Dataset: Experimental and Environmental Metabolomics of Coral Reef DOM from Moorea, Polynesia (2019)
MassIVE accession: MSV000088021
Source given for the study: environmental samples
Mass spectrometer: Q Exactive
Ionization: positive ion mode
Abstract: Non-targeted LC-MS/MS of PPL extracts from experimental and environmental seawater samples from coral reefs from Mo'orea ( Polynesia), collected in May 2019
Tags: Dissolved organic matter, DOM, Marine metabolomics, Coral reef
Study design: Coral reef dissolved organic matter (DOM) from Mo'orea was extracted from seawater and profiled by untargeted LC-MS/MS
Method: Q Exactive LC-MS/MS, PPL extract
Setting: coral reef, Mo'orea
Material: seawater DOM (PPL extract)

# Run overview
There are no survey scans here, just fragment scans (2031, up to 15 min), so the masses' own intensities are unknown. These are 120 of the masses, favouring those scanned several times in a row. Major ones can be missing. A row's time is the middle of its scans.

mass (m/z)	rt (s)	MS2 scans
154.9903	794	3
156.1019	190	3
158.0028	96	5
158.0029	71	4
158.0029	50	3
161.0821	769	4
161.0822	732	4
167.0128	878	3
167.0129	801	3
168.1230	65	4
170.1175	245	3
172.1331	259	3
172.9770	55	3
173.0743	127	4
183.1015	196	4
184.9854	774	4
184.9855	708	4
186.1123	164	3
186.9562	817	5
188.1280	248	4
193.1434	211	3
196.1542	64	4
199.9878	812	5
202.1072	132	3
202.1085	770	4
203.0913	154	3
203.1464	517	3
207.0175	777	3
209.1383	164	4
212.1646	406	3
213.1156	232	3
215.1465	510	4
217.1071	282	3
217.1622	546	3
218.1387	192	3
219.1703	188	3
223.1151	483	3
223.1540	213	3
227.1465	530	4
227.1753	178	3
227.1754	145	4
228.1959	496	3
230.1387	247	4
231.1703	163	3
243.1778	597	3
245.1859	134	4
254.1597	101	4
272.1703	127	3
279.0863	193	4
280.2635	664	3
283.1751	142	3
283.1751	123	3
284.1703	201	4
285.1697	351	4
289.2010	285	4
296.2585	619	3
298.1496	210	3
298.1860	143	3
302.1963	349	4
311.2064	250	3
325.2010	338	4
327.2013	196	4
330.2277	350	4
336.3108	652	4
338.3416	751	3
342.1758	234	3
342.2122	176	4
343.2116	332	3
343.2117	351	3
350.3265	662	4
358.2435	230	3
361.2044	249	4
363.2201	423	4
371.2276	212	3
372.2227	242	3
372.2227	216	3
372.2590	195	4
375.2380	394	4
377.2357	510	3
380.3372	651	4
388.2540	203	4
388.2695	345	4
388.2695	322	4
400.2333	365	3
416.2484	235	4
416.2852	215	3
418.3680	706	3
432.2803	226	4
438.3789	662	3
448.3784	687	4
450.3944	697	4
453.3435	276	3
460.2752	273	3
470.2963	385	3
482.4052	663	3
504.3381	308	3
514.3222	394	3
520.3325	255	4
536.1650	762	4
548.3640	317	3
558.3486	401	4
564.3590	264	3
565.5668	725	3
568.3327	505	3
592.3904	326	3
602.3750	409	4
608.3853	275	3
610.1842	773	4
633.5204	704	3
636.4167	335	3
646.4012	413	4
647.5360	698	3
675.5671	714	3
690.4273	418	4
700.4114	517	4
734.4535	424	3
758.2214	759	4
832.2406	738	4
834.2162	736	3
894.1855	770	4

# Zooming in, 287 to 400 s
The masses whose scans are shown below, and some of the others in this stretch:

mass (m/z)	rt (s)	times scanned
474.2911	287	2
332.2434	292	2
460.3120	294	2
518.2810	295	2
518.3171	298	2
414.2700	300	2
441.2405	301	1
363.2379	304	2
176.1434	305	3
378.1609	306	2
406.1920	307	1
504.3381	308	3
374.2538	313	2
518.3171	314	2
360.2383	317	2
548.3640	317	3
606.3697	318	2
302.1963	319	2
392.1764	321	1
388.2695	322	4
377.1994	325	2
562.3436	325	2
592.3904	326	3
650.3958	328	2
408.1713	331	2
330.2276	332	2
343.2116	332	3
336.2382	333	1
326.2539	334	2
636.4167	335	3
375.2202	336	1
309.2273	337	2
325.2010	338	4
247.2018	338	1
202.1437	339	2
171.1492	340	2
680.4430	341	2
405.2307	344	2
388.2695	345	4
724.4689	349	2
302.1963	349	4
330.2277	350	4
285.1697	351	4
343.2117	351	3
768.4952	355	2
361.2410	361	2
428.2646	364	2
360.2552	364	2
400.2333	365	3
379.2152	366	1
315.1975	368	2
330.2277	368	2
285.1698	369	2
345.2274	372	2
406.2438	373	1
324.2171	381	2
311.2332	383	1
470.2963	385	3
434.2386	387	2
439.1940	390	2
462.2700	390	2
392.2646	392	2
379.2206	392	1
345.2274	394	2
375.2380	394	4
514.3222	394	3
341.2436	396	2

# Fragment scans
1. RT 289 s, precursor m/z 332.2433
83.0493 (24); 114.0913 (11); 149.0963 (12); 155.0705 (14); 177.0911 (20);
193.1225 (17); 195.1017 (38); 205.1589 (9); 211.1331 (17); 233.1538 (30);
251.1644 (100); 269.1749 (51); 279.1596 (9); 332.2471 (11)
Ion C17H34NO5+, likely [M+NH4]+ of C17H30O5; structure open. Estimated probability 0.80.
Annotated peaks: 83.0493: C5H7O+ | 149.0963: C10H13O+ | 155.0705: C8H11O3+ | 177.0911: C11H13O2+ | 205.1589: C14H21O+ | 233.1538: C15H21O2+ | 251.1644: C15H23O3+ | 269.1749: C15H25O4+ | 332.2471: precursor

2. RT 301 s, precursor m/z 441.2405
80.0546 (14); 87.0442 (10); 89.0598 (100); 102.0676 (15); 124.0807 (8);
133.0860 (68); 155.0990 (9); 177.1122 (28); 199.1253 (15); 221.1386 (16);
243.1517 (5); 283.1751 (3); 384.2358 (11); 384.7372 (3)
By mass alone: 133.0860 C6H13O3+, 89.0598 C4H9O2+, 87.0442 C4H7O2+. No formula scored well. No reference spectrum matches.

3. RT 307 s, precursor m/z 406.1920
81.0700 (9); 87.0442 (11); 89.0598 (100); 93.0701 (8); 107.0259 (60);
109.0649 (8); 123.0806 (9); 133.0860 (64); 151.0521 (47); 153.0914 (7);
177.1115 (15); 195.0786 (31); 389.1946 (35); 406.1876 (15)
By mass alone: 153.0914 C9H13O2+, 133.0860 C6H13O3+, 123.0806 C8H11O+, 109.0649 C7H9O+, 93.0701 C7H9+, 89.0598 C4H9O2+, 87.0442 C4H7O2+, 81.0700 C6H9+. No formula scored well. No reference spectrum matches.

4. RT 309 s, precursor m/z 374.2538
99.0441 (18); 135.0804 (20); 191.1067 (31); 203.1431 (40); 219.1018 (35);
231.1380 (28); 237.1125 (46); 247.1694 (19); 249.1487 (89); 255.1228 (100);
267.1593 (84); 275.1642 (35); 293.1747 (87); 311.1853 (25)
Likely calcium adduct ion: CaC14H39N4O3Na+. Estimated probability 0.64.

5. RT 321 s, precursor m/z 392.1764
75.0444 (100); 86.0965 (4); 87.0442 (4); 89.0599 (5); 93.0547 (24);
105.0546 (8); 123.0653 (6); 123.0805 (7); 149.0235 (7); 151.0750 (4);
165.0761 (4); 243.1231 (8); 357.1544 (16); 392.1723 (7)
Ion formula probably C13H30NO12+. Estimated probability 0.55.
Annotated peaks: 75.0444: C3H7O2+ | 87.0442: C4H7O2+ | 89.0599: C4H9O2+ | 93.0547: C3H9O3+ | 105.0546: C4H9O3+ | 123.0653: C4H11O4+ | 123.0805: C8H11O+ | 149.0235: C8H5O3+ | 151.0750: C9H11O2+ | 165.0761: C6H13O5+ | 243.1231: C12H19O5+ | 392.1723: precursor
Structure candidates for C13H26O12 [M+NH4]+, most likely first: COCOCOCOCOCOCOCOCOCOCOC(C)=O (0.22) | something else (0.78)

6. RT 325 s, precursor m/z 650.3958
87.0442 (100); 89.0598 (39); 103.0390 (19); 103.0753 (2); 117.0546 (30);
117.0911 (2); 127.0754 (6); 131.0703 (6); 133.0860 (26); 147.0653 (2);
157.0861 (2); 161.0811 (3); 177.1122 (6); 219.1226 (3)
Likely CC(=O)OCCOCCOCCOCCOCCOCCOCCOCCOCCOCCOCCOCCOCCO (C28H56O15, [M+NH4]+). Estimated probability 0.73.
Annotated peaks: 87.0442: C4H7O2+ | 89.0598: C4H9O2+ | 103.0390: C4H7O3+ | 117.0546: C5H9O3+ | 127.0754: C7H11O2+ | 131.0703: C6H11O3+ | 133.0860: C6H13O3+ | 177.1122: C8H17O4+
Structure candidates for C28H56O15 [M+NH4]+, most likely first: CC(=O)OCCOCCOCCOCCOCCOCCOCCOCCOCCOCCOCCOCCOCCO (0.73) | something else (0.27)

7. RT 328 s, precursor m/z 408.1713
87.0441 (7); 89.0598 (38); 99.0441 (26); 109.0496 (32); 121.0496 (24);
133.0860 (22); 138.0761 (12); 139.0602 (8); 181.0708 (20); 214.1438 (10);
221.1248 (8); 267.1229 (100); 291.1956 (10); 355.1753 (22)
By mass alone: 133.0860 C6H13O3+, 121.0496 C4H9O4+, 109.0496 C3H9O4+, 99.0441 C5H7O2+, 89.0598 C4H9O2+, 87.0441 C4H7O2+. No formula scored well. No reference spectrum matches.

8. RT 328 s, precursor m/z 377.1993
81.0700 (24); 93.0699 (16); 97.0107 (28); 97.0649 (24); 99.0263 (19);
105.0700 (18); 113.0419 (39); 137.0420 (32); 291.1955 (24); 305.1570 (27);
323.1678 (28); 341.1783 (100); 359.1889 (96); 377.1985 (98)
Losses from the precursor: H2O to 359.1889, 2 H2O to 341.1783, 3 H2O to 323.1678. Tentative formulas, best first: C18H33O6S+ 0.71. If right, neutral C18H32O6S, [M+H]+. If C18H33O6S+: assigned product ions: 359.1889 C18H31O5S+, 341.1783 C18H29O4S+, 323.1678 C18H27O3S+, 305.1570 C18H25O2S+, 291.1955 C18H27O3+, 137.0420 C8H9S+, 113.0419 C6H9S+, 105.0700 C8H9+, 99.0263 C5H7S+, 97.0649 C6H9O+, 97.0107 C5H5S+, 93.0699 C7H9+, 81.0700 C6H9+. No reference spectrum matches.

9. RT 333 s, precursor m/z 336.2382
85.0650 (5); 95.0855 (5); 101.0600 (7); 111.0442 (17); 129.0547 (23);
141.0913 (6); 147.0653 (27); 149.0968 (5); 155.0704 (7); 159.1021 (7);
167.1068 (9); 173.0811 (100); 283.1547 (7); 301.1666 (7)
Ion C16H34NO6+, likely [M+NH4]+ of C16H30O6; structure open. Estimated probability 0.85.
Annotated peaks: 85.0650: C5H9O+ | 95.0855: C7H11+ | 101.0600: C5H9O2+ | 111.0442: C6H7O2+ | 129.0547: C6H9O3+ | 141.0913: C8H13O2+ | 147.0653: C6H11O4+ | 149.0968: C10H13O+ | 155.0704: C8H11O3+ | 159.1021: C8H15O3+ | 167.1068: C10H15O2+ | 173.0811: C8H13O4+

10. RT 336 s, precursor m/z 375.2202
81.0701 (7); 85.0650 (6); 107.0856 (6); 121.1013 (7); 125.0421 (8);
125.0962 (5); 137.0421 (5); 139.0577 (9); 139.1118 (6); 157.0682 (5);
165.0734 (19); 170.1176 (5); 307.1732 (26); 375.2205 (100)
By mass alone: 170.1176 C9H16NO2+, 139.1118 C9H15O+, 125.0962 C8H13O+, 121.1013 C9H13+, 107.0856 C8H11+, 85.0650 C5H9O+, 81.0701 C6H9+. No formula scored well. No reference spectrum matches.

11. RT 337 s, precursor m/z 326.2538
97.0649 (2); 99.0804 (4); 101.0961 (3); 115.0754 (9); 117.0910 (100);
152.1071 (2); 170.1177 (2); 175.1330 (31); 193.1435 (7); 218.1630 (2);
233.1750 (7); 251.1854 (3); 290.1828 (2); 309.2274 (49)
[M+NH4]+ of C15H32O6; a weak lead is PPG (5), CC(O)COC(C)COC(C)COC(C)COC(C)CO or something close to it. Estimated probability 0.56. Class: Organooxygen compounds.
Annotated peaks: 99.0804: C6H11O+ | 115.0754: C6H11O2+ | 117.0910: C6H13O2+ | 175.1330: C9H19O3+ | 193.1435: C9H21O4+ | 233.1750: C12H25O4+ | 309.2274: C15H33O6+
Structure candidates for C15H32O6 [M+NH4]+, most likely first: PPG (5), CC(O)COC(C)COC(C)COC(C)COC(C)CO (0.33) | OCCCOCCCOCCCOCCCOCCCO (0.22) | CC(O)COCC(C)OCC(C)OCC(C)OCC(C)O (in silico) (0.06) | CC(O)COC(C)COCC(C)OCC(C)OCC(C)O (0.04) | CC(O)COCC(C)OC(C)COCC(C)OC(C)CO (0.03) | something else (0.32)

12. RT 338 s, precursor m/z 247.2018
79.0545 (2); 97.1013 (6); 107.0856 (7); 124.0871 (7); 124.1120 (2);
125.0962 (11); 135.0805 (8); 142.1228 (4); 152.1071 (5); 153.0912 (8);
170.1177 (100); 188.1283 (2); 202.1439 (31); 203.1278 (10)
Ion formula probably C12H27N2O3+. Estimated probability 0.63.
Annotated peaks: 97.1013: C7H13+ | 107.0856: C8H11+ | 125.0962: C8H13O+ | 135.0805: C9H11O+ | 152.1071: C9H14NO+ | 170.1177: C9H16NO2+ | 202.1439: C10H20NO3+

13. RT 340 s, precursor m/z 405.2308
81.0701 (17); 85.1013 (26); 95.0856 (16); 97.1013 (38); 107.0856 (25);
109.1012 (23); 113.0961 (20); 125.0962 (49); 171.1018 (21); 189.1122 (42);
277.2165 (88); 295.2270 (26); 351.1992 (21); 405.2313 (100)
Losses from the precursor: 3 H2O to 351.1992. By mass alone: 171.1018 C9H15O3+, 125.0962 C8H13O+, 113.0961 C7H13O+, 109.1012 C8H13+, 107.0856 C8H11+, 97.1013 C7H13+, 95.0856 C7H11+, 85.1013 C6H13+, 81.0701 C6H9+. Tentative formulas, best first: C20H37O6S+ 0.40. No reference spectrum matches.

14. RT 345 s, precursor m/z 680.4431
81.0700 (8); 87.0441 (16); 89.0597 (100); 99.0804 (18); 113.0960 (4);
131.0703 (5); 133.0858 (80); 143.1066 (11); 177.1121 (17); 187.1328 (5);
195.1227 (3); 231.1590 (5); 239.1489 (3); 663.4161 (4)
[M+NH4]+ of C30H62O15; a weak lead is OCCOCCOCCOCCOCCOCCOCCCCOCCOCCOCCOCCOCCOCCOCCO or something close to it. Estimated probability 0.52.
Annotated peaks: 81.0700: C6H9+ | 87.0441: C4H7O2+ | 89.0597: C4H9O2+ | 99.0804: C6H11O+ | 113.0960: C7H13O+ | 131.0703: C6H11O3+ | 133.0858: C6H13O3+ | 143.1066: C8H15O2+ | 177.1121: C8H17O4+ | 187.1328: C10H19O3+ | 231.1590: C12H23O4+

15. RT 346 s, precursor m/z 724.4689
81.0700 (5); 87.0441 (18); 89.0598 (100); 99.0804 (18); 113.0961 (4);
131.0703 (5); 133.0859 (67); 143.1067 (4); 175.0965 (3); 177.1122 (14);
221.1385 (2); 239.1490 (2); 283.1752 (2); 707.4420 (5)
Ion formula probably C32H70NO16+. Estimated probability 0.59.
Annotated peaks: 81.0700: C6H9+ | 87.0441: C4H7O2+ | 89.0598: C4H9O2+ | 99.0804: C6H11O+ | 131.0703: C6H11O3+ | 133.0859: C6H13O3+ | 143.1067: C8H15O2+ | 177.1122: C8H17O4+ | 707.4420: C32H67O16+
Structure candidates for C32H66O16 [M+NH4]+, most likely first: OCCOCCOCCOCCOCCOCCOCCOCCCCOCCOCCOCCOCCOCCOCCOCCO (in silico) (0.11) | CCOCCOCCOCCOCCOCCOCCOCCOCCOCCOCCOCCOCCOCCOCCOCCO (0.04) | something else (0.85)

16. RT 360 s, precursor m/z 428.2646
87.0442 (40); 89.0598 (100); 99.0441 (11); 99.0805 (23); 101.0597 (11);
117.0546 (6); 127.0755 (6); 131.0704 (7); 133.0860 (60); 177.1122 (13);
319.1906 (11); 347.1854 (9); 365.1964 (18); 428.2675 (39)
Ion C22H38NO7+, likely [M+NH4]+ of C22H34O7; structure open. Estimated probability 0.78.
Annotated peaks: 87.0442: C4H7O2+ | 89.0598: C4H9O2+ | 99.0441: C5H7O2+ | 99.0805: C6H11O+ | 101.0597: C5H9O2+ | 117.0546: C5H9O3+ | 127.0755: C7H11O2+ | 131.0704: C6H11O3+ | 133.0860: C6H13O3+ | 177.1122: C8H17O4+ | 319.1906: C19H27O4+ | 347.1854: C20H27O5+ | 365.1964: C20H29O6+ | 428.2675: precursor

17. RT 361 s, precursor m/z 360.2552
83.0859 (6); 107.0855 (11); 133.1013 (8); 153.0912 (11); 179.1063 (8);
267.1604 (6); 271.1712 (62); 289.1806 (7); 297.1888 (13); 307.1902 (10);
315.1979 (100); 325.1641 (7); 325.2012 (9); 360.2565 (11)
Losses from the precursor: C2H7N to 315.1979. By mass alone: 153.0912 C9H13O2+, 133.1013 C10H13+, 107.0855 C8H11+, 83.0859 C6H11+. No formula scored well. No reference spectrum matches.

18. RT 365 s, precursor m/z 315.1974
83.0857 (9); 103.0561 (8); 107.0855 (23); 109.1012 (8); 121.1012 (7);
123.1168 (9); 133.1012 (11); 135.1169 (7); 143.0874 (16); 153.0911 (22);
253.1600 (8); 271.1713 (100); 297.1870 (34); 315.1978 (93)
Losses from the precursor: H2O to 297.1870. By mass alone: 153.0911 C9H13O2+, 135.1169 C10H15+, 133.1012 C10H13+, 123.1168 C9H15+, 121.1012 C9H13+, 109.1012 C8H13+, 107.0855 C8H11+, 83.0857 C6H11+. No formula scored well. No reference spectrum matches.

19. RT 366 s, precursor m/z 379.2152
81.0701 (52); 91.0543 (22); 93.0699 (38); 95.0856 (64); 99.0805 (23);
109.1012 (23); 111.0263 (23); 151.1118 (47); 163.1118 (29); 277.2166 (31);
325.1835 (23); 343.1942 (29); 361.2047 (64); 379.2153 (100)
Ion formula probably C17H32NO8+. What was isolated is the M+1 isotope of that ion. Estimated probability 0.64.

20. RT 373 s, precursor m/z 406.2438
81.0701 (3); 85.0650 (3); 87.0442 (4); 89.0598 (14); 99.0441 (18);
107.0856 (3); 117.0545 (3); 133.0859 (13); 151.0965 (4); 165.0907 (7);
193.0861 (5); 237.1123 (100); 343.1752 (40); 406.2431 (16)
Ion formula probably C19H36NO8+. This ion alone may not settle the call.

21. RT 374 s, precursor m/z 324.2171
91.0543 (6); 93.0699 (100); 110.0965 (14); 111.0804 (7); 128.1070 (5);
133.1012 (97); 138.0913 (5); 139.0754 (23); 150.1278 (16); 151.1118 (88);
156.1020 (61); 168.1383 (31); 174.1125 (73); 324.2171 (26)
Ion C18H30NO4+, likely [M+H]+ of C18H29NO4; structure open. Estimated probability 0.83.
Annotated peaks: 91.0543: C7H7+ | 93.0699: C7H9+ | 110.0965: C7H12N+ | 111.0804: C7H11O+ | 128.1070: C7H14NO+ | 133.1012: C10H13+ | 138.0913: C8H12NO+ | 139.0754: C8H11O2+ | 150.1278: C10H16N+ | 151.1118: C10H15O+ | 156.1020: C8H14NO2+ | 168.1383: C10H18NO+ | 174.1125: C8H16NO3+ | 324.2171: precursor

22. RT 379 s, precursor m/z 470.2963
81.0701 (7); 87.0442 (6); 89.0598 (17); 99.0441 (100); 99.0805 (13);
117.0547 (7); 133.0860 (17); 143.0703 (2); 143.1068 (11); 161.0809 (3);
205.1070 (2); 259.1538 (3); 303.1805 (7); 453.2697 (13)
Ion C21H44NO10+, likely [M+NH4]+ of C21H40O10; structure open. Estimated probability 0.98.
Annotated peaks: 81.0701: C6H9+ | 87.0442: C4H7O2+ | 89.0598: C4H9O2+ | 99.0441: C5H7O2+ | 99.0805: C6H11O+ | 117.0547: C5H9O3+ | 133.0860: C6H13O3+ | 143.1068: C8H15O2+ | 453.2697: C21H41O10+

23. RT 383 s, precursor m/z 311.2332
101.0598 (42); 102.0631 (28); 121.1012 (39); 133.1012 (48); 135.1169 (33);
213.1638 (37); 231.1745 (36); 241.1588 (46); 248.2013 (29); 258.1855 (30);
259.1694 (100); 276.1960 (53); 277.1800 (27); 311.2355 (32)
Ion formula probably C17H31N2O3+. A better scan would help confirm this. Estimated probability 0.80.
Annotated peaks: 101.0598: C5H9O2+ | 121.1012: C9H13+ | 133.1012: C10H13+ | 135.1169: C10H15+ | 213.1638: C16H21+ | 231.1745: C16H23O+ | 248.2013: C16H26NO+ | 258.1855: C17H24NO+ | 276.1960: C17H26NO2+ | 311.2355: precursor

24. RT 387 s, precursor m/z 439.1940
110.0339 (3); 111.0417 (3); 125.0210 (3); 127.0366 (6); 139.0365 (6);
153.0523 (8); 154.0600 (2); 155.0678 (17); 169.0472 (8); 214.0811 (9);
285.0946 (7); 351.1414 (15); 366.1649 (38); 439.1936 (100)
Ion C20H32NaO9+, likely [M+Na]+ of C20H32O9; structure open. Estimated probability 0.79.
Annotated peaks: 111.0417: C4H8NaO2+ | 125.0210: C4H6NaO3+ | 127.0366: C4H8NaO3+ | 139.0365: C5H8NaO3+ | 153.0523: C6H10NaO3+ | 155.0678: C6H12NaO3+ | 169.0472: C6H10NaO4+ | 285.0946: C11H18NaO7+ | 351.1414: C16H24NaO7+ | 366.1649: C17H27NaO7+• | 439.1936: precursor

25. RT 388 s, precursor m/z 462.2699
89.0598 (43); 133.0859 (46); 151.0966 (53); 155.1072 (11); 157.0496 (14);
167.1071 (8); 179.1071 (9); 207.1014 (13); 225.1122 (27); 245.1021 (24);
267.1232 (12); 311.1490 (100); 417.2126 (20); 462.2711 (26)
Ion formula probably C22H40NO9+. This ion alone may not settle the call. Estimated probability 0.75.
Annotated peaks: 89.0598: C4H9O2+ | 133.0859: C6H13O3+ | 151.0966: C6H15O4+ | 155.1072: C9H15O2+ | 157.0496: C7H9O4+ | 167.1071: C10H15O2+ | 179.1071: C11H15O2+ | 207.1014: C12H15O3+ | 225.1122: C12H17O4+ | 245.1021: C11H17O6+ | 417.2126: C20H33O9+ | 462.2711: precursor

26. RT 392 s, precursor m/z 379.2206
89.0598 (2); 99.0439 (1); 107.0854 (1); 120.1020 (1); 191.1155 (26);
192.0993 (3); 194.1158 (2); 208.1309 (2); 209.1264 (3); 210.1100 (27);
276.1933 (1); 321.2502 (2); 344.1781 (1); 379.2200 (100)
Ion C18H32N2NaO5+, likely [M+Na]+ of C18H32N2O5; structure open. Estimated probability 0.86.
Annotated peaks: 99.0439: C5H7O2+ | 107.0854: C8H11+ | 120.1020: C5H14NO2+ | 191.1155: C9H16N2NaO+ | 192.0993: C9H15NNaO2+ | 194.1158: C9H17NNaO2+ | 208.1309: C10H19NNaO2+ | 209.1264: C9H18N2NaO2+ | 210.1100: C9H17NNaO3+ | 276.1933: C15H27NNaO2+ | 379.2200: precursor

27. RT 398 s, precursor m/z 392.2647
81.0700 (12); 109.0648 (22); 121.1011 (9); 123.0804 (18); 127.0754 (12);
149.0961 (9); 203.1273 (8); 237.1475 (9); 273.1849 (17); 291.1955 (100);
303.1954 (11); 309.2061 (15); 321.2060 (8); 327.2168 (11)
Ion C19H38NO7+, likely [M+NH4]+ of C19H34O7; structure open. Estimated probability 0.97.
Annotated peaks: 81.0700: C6H9+ | 109.0648: C7H9O+ | 121.1011: C9H13+ | 123.0804: C8H11O+ | 127.0754: C7H11O2+ | 149.0961: C10H13O+ | 203.1273: C10H19O4+ | 273.1849: C18H25O2+ | 291.1955: C18H27O3+ | 303.1954: C19H27O3+ | 309.2061: C18H29O4+ | 321.2060: C19H29O4+ | 327.2168: C18H31O5+

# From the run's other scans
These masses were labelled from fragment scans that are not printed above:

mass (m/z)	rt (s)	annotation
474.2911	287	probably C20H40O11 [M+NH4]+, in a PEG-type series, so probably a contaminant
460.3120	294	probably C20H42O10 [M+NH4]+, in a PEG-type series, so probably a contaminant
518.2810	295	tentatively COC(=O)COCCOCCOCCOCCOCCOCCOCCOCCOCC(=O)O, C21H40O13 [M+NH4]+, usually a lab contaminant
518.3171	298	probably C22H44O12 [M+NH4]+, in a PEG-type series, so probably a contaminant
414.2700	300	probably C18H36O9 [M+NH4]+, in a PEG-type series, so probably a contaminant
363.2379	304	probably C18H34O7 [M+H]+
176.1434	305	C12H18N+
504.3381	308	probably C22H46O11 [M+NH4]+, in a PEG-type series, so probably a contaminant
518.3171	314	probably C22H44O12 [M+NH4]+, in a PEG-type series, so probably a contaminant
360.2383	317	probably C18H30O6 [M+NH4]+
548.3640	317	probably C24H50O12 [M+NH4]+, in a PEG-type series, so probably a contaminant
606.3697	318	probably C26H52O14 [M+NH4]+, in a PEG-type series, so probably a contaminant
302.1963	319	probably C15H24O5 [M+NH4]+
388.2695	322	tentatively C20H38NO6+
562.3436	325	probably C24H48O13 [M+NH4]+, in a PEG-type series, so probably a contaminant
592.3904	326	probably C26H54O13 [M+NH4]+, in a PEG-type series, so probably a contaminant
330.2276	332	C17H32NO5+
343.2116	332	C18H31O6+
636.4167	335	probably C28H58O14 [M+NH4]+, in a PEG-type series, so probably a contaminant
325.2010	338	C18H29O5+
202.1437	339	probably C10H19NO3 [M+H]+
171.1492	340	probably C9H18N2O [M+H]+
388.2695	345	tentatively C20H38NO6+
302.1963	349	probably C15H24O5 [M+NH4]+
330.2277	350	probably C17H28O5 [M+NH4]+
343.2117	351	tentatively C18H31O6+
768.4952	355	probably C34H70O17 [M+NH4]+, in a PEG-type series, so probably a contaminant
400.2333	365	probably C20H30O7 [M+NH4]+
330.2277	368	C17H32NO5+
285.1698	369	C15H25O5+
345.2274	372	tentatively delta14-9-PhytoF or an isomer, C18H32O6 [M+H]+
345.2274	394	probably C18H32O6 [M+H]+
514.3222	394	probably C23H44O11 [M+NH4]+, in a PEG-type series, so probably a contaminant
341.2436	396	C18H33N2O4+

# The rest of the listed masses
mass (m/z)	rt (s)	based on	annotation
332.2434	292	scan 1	probably C17H30O5 [M+NH4]+
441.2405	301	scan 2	unknown
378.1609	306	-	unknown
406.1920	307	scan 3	unknown
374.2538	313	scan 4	probably a calcium adduct ion
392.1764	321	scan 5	tentatively C13H30NO12+
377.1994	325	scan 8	unknown
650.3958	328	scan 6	likely CC(=O)OCCOCCOCCOCCOCCOCCOCCOCCOCCOCCOCCOCCOCCO, C28H56O15 [M+NH4]+, usually a lab contaminant
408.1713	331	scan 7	unknown
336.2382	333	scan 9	probably C16H30O6 [M+NH4]+
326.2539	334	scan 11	tentatively PPG (5) or an isomer, C15H32O6 [M+NH4]+, usually a lab contaminant
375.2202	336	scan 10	unknown
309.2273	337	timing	probably [M+H]+ of the molecule that gives 326.2539 (tentatively PPG (5) or an isomer), usually a lab contaminant
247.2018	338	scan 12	tentatively C12H27N2O3+
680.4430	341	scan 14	tentatively OCCOCCOCCOCCOCCOCCOCCCCOCCOCCOCCOCCOCCOCCOCCO or an isomer, C30H62O15 [M+NH4]+, usually a lab contaminant
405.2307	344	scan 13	unknown
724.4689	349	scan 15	tentatively C32H70NO16+, in a PEG-type series, so probably a contaminant
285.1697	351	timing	probably [M+H]+ of the molecule that gives 302.1963 (C15H24O5)
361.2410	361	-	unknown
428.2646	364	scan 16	probably C22H34O7 [M+NH4]+
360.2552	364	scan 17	unknown
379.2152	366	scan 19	perhaps an isotope peak of C17H32NO8+
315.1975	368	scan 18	unknown
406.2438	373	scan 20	tentatively C19H36NO8+
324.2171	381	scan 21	probably C18H29NO4 [M+H]+
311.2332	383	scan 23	tentatively C17H31N2O3+
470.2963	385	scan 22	probably C21H40O10 [M+NH4]+, in a PEG-type series, so probably a contaminant
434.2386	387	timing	probably [M+NH4]+ of the molecule that gives 439.1940 (C20H32O9)
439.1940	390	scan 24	probably C20H32O9 [M+Na]+
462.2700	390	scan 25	tentatively C22H40NO9+
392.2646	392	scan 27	probably C19H34O7 [M+NH4]+
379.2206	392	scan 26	probably C18H32N2O5 [M+Na]+
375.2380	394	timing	probably [M+H]+ of the molecule that gives 392.2646 (C19H34O7)

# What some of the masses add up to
- At 334 s, 2 masses probably come from one molecule, tentatively PPG (5) or an isomer (C15H32O6), usually a lab contaminant: 326.2539 [M+NH4]+ and 309.2273 [M+H]+.
- At 349 s, 2 masses probably come from one molecule, C15H24O5: 302.1963 [M+NH4]+ and 285.1697 [M+H]+.
- At 390 s, 2 masses probably come from one molecule, C20H32O9: 439.1940 [M+Na]+ and 434.2386 [M+NH4]+.
- At 392 s, 2 masses probably come from one molecule, C19H34O7: 392.2646 [M+NH4]+ and 375.2380 [M+H]+.